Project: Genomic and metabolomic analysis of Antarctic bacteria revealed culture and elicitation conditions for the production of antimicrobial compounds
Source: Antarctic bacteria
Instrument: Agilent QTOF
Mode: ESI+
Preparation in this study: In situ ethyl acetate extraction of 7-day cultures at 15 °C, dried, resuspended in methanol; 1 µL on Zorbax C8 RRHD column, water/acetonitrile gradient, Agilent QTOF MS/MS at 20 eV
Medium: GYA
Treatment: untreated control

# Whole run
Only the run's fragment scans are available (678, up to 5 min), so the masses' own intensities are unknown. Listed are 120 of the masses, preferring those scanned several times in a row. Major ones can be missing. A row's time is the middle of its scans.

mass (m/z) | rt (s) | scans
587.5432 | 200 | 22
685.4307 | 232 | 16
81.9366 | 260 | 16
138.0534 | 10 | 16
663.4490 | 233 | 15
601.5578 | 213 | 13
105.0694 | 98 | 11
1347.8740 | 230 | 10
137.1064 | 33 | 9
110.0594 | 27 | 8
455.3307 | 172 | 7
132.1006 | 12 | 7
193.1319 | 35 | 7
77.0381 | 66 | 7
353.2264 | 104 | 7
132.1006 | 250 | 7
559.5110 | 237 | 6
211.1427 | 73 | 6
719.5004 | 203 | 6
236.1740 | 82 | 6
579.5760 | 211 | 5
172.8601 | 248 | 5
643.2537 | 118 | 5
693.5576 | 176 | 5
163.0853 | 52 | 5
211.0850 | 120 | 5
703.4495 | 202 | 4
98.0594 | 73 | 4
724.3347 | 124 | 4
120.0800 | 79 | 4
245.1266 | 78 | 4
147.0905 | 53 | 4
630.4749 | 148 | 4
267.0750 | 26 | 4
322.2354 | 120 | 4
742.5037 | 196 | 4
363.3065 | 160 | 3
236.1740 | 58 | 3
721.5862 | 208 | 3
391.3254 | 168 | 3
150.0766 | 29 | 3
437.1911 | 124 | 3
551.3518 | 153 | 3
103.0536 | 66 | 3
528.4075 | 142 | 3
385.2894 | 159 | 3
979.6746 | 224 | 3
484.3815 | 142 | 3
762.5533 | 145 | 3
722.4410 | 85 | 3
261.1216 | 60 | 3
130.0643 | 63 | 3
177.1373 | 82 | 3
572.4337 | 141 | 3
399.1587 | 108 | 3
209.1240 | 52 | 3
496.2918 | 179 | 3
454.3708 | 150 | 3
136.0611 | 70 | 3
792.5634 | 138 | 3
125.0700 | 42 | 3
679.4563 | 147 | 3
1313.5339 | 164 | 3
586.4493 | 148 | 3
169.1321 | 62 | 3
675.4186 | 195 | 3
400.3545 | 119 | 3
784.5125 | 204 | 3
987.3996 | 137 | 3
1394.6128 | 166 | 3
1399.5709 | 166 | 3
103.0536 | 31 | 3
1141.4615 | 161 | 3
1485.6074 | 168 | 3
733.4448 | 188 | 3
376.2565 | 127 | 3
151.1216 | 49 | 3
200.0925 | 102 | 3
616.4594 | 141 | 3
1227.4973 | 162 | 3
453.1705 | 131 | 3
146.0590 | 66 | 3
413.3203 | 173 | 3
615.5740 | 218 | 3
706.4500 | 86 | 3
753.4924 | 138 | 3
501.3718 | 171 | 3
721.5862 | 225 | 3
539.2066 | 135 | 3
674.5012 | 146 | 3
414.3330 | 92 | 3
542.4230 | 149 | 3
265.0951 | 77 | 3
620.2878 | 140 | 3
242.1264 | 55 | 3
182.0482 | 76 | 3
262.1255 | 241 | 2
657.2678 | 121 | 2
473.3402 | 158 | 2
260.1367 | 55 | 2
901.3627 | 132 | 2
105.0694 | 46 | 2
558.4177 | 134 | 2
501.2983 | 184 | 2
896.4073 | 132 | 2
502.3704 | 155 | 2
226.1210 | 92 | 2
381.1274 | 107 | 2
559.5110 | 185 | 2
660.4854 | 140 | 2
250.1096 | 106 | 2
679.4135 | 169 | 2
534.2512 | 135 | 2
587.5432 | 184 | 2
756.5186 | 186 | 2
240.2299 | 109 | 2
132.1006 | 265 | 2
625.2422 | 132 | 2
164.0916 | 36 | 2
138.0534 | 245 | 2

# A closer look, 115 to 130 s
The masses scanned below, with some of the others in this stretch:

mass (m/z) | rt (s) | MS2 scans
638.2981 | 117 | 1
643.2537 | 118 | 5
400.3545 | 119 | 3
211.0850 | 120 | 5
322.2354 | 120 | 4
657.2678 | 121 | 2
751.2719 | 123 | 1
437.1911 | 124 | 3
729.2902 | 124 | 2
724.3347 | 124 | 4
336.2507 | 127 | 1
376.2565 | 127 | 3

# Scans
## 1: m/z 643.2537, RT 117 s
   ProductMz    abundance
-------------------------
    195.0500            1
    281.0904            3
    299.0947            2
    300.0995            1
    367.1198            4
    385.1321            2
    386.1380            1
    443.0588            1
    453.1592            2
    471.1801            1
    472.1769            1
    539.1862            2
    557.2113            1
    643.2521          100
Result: Likely CC(O)CC(=O)OC(C)CC(=O)OC(C)CC(=O)OC(C)CC(=O)OC(C)CC(=O)OC(C)CC(=O)OC(C)CC(=O)O (C28H44O15, [M+Na]+). Likely class: Carboxylic acids and derivatives. A better scan would help confirm this.
Possible structures for C28H44O15 [M+Na]+ (probability):
CC(O)CC(=O)OC(C)CC(=O)OC(C)CC(=O)OC(C)CC(=O)OC(C)CC(=O)OC(C)CC(=O)OC(C)CC(=O)O: 75%
something else: 25%
Assigned peaks:
m/z 643.2521 precursor
m/z 299.0947 C10H19O10+
m/z 195.0500 C6H11O7+

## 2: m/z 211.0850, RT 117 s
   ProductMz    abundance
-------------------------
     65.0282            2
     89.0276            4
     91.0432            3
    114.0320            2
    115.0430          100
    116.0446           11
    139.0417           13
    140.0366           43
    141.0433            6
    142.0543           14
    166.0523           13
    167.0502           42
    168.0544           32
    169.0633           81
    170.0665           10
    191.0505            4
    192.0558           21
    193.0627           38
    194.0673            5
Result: Tentative composition C13H11N2O+. A better scan would help confirm this.

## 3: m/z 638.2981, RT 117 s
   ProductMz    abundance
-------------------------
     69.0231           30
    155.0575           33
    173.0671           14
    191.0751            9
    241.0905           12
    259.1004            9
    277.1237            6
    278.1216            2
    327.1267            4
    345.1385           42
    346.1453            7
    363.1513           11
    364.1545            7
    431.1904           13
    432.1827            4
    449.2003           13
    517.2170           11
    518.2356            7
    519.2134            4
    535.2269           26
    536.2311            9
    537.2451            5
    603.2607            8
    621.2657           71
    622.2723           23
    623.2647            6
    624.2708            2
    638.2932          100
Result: Appears at about the same time as scan 1, and the two masses fit one molecule, C28H44O15, as [M+Na]+ there and [M+NH4]+ here. So this ion is probably C28H48NO15+.
Assigned peaks:
m/z 638.2932 precursor
m/z 622.2723 C27H44NO15+ (CH4 lost)
m/z 603.2607 C28H43O14+ (H2O + NH3 lost)
m/z 518.2356 C27H36NO9+
m/z 449.2003 C20H33O11+ (C8H15NO4 lost)
m/z 432.1827 C19H30NO10+
m/z 431.1904 C20H31O10+
m/z 345.1385 C12H25O11+
m/z 327.1267 C12H23O10+
m/z 277.1237 C19H17O2+
m/z 259.1004 C8H19O9+
m/z 241.0905 C8H17O8+

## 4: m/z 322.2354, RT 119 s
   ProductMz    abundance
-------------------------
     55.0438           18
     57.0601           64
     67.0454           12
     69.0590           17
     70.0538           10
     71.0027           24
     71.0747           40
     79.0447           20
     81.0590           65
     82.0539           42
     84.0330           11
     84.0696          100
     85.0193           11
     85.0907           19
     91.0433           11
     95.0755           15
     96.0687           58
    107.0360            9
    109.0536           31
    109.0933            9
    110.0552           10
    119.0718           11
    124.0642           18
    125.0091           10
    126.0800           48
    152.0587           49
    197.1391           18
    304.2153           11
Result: Tentative composition C19H32NO3+. A better scan would help confirm this. Some main peaks are unassigned, so the spectrum may be mixed.

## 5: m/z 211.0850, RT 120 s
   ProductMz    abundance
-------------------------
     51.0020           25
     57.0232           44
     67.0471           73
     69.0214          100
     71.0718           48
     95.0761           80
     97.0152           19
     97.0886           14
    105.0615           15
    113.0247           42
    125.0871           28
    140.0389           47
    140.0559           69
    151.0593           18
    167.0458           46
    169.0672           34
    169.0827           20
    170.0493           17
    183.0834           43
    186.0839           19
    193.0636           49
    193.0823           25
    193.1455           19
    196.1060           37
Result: Tentative composition C13H11N2O+. A better scan would help confirm this.

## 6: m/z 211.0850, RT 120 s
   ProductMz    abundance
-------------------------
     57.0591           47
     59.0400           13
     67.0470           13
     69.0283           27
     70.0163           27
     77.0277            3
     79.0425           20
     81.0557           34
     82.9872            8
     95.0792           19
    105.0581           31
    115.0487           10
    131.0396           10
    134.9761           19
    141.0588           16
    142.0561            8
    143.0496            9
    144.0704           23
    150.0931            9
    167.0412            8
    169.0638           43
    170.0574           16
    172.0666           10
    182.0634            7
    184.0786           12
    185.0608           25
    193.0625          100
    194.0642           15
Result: Tentative composition C13H11N2O+. A better scan would help confirm this.

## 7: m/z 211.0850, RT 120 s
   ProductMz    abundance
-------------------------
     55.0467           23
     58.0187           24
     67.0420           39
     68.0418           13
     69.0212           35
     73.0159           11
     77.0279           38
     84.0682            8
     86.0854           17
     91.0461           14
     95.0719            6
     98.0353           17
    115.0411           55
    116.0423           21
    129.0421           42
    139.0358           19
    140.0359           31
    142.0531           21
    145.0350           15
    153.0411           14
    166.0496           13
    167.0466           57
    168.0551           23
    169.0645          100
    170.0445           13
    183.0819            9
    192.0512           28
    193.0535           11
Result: Tentative composition C13H11N2O+. A better scan would help confirm this. Some main peaks are unassigned, so the spectrum may be mixed.

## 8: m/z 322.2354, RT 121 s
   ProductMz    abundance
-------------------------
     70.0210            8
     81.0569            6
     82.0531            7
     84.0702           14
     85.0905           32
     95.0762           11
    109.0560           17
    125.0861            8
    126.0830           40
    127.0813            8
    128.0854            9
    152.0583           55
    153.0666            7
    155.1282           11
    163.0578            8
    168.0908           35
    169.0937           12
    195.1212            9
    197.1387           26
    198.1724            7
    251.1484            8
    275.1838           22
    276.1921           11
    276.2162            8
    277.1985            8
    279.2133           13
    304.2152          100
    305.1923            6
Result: Tentative composition C19H32NO3+. A better scan would help confirm this. Some main peaks are unassigned, so the spectrum may be mixed.

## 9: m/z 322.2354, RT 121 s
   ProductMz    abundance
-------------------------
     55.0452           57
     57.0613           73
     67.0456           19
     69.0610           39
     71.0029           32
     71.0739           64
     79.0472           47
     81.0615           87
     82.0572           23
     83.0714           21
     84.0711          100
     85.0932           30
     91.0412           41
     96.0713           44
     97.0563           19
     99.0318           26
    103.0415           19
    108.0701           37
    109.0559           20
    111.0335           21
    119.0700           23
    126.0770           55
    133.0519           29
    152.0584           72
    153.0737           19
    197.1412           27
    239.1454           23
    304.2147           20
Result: Tentative composition C19H32NO3+. A better scan would help confirm this. Some main peaks are unassigned, so the spectrum may be mixed.

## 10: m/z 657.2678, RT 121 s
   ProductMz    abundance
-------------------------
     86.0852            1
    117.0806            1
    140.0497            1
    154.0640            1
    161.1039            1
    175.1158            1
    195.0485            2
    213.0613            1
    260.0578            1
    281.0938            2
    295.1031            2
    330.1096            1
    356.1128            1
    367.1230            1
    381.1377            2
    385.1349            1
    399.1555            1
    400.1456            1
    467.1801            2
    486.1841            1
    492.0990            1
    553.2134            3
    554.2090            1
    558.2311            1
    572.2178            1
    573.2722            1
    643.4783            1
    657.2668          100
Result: Likely formula C29H46O15 ([M+Na]+, ion C29H46NaO15+). Likely class: Carboxylic acids and derivatives. This ion alone may not settle the call.
Assigned peaks:
m/z 657.2668 precursor
m/z 385.1349 C14H25O12+
m/z 295.1031 C11H19O9+
m/z 213.0613 C6H13O8+
m/z 195.0485 C6H11O7+

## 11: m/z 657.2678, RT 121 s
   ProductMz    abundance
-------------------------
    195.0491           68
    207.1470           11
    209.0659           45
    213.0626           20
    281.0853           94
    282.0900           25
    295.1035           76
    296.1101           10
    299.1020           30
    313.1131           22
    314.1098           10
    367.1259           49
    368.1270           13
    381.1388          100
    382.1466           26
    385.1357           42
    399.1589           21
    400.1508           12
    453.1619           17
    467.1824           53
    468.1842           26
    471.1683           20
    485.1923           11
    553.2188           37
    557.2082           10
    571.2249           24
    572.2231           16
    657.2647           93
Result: Tentative composition C29H46NaO15+. This ion alone may not settle the call.
Assigned peaks:
m/z 657.2647 precursor
m/z 553.2188 C25H38NaO12+ (C4H8O3 lost)
m/z 467.1824 C21H32NaO10+ (C8H14O5 lost)
m/z 453.1619 C18H29O13+
m/z 399.1589 C17H28NaO9+
m/z 385.1357 C14H25O12+
m/z 367.1259 C14H23O11+
m/z 313.1131 C11H21O10+
m/z 295.1035 C11H19O9+
m/z 209.0659 C7H13O7+
m/z 195.0491 C6H11O7+

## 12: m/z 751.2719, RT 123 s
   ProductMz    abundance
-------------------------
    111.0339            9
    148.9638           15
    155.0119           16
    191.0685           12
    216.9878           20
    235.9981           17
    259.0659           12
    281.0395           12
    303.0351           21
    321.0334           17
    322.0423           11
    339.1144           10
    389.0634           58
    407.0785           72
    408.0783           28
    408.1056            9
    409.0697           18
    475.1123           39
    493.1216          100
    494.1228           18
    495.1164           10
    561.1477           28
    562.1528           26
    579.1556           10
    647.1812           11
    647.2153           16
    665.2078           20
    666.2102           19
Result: Formula candidates: C36H48O15P+ 0.08.

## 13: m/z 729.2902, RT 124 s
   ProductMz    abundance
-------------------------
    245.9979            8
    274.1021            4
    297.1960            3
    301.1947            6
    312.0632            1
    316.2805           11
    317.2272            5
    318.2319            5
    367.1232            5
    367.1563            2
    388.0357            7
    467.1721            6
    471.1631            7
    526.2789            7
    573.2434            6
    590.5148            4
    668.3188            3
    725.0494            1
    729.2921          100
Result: Likely formula C32H50O17 ([M+Na]+, ion C32H50NaO17+). Likely class: Carboxylic acids and derivatives. A better scan would help confirm this.
Possible structures for C32H50O17 [M+Na]+ (probability):
CC(O)CC(=O)OC(C)CC(=O)OC(C)CC(=O)OC(C)CC(=O)OC(C)CC(=O)OC(C)CC(=O)OC(C)CC(=O)OC(C)CC(=O)O (in silico): 21%
something else: 79%
Assigned peaks:
m/z 729.2921 precursor
m/z 471.1631 C16H32NaO14+
m/z 317.2272 C24H29+

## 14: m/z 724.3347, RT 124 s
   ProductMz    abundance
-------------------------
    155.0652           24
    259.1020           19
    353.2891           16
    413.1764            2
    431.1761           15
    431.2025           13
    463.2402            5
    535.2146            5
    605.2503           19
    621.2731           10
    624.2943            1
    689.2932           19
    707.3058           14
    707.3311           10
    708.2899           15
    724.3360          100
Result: Elutes with scan 13, and the two masses fit one molecule, C32H50O17, as [M+Na]+ there and [M+NH4]+ here. So this ion is probably C32H54NO17+.
Assigned peaks:
m/z 724.3360 precursor
m/z 707.3058 C32H51O17+ (NH3 lost)
m/z 689.2932 C32H49O16+ (H2O + NH3 lost)
m/z 621.2731 C28H45O15+ (C4H9NO2 lost)
m/z 431.1761 C16H31O13+
m/z 413.1764 C20H29O9+
m/z 259.1020 C8H19O9+

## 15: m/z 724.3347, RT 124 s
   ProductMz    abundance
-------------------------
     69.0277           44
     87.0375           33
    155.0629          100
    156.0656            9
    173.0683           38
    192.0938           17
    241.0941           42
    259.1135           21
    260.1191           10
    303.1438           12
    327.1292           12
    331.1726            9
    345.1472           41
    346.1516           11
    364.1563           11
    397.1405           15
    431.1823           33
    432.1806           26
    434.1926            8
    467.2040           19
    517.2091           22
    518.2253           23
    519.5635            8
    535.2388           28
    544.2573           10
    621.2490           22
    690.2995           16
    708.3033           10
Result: Comes out with scan 13, and the two masses fit one molecule, C32H50O17, as [M+Na]+ there and [M+NH4]+ here. The ion is then C32H54NO17+.
Assigned peaks:
m/z 708.3033 C31H50NO17+ (CH4 lost)
m/z 690.2995 C31H48NO16+
m/z 621.2490 C31H41O13+
m/z 535.2388 C24H39O13+ (C8H15NO4 lost)
m/z 518.2253 C23H36NO12+
m/z 517.2091 C20H37O15+
m/z 397.1405 C26H21O4+
m/z 345.1472 C23H21O3+
m/z 331.1726 C16H27O7+
m/z 327.1292 C12H23O10+
m/z 303.1438 C14H23O7+
m/z 259.1135 C19H15O+

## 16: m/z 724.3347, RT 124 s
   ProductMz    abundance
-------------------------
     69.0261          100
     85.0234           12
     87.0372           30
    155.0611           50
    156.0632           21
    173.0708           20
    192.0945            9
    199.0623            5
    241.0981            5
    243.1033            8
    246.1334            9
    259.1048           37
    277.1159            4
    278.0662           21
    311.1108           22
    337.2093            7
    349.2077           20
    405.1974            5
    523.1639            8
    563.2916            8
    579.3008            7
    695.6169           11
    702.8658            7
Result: Elutes with scan 13, and together they fit one molecule, C32H50O17, as [M+Na]+ there and [M+NH4]+ here. The ion is then C32H54NO17+.

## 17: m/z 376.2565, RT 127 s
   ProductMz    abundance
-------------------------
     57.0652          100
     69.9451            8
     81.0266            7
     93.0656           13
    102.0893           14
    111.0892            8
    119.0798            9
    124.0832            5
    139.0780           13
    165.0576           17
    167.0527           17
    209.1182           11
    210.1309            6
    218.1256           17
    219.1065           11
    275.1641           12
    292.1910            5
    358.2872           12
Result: Tentative composition C21H34N3O3+. A better scan would help confirm this. Some main peaks are unassigned, so the spectrum may be mixed.

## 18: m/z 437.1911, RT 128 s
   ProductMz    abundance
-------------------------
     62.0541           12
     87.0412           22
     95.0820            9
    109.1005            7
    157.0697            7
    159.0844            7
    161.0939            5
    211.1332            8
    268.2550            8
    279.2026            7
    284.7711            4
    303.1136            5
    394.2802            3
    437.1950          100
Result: Tentative composition C24H30NaO6+. This ion alone may not settle the call.

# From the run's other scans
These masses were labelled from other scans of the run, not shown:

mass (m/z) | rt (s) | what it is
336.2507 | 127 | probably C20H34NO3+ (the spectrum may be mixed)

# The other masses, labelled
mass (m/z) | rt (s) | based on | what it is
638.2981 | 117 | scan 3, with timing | probably [M+NH4]+ of the molecule that gives 643.2537 (C28H44O15), usually a lab contaminant
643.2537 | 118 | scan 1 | likely CC(O)CC(=O)OC(C)CC(=O)OC(C)CC(=O)OC(C)CC(=O)OC(C)CC(=O)OC(C)CC(=O)OC(C)CC(=O)O, C28H44O15 [M+Na]+, usually a lab contaminant
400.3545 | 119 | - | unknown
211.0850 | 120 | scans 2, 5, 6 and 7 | tentatively C13H11N2O+
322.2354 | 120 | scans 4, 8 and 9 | tentatively C19H32NO3+ (the spectrum may be mixed)
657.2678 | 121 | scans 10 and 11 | probably C29H46O15 [M+Na]+
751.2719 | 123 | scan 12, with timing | probably [M+2Na-H]+ of the molecule that gives 729.2902 (C32H50O17)
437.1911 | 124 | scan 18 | tentatively C24H30NaO6+
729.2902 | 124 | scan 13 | probably C32H50O17 [M+Na]+
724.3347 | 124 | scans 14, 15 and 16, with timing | probably [M+NH4]+ of the molecule that gives 729.2902 (C32H50O17)
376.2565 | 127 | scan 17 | tentatively C21H34N3O3+ (the spectrum may be mixed)

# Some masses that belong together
- At 118 s, 2 masses probably come from one molecule, likely CC(O)CC(=O)OC(C)CC(=O)OC(C)CC(=O)OC(C)CC(=O)OC(C)CC(=O)OC(C)CC(=O)OC(C)CC(=O)O (C28H44O15), usually a lab contaminant: 643.2537 [M+Na]+ and 638.2981 [M+NH4]+.
- At 124 s, 3 masses probably come from one molecule, C32H50O17: 729.2902 [M+Na]+, 724.3347 [M+NH4]+ and 751.2719 [M+2Na-H]+.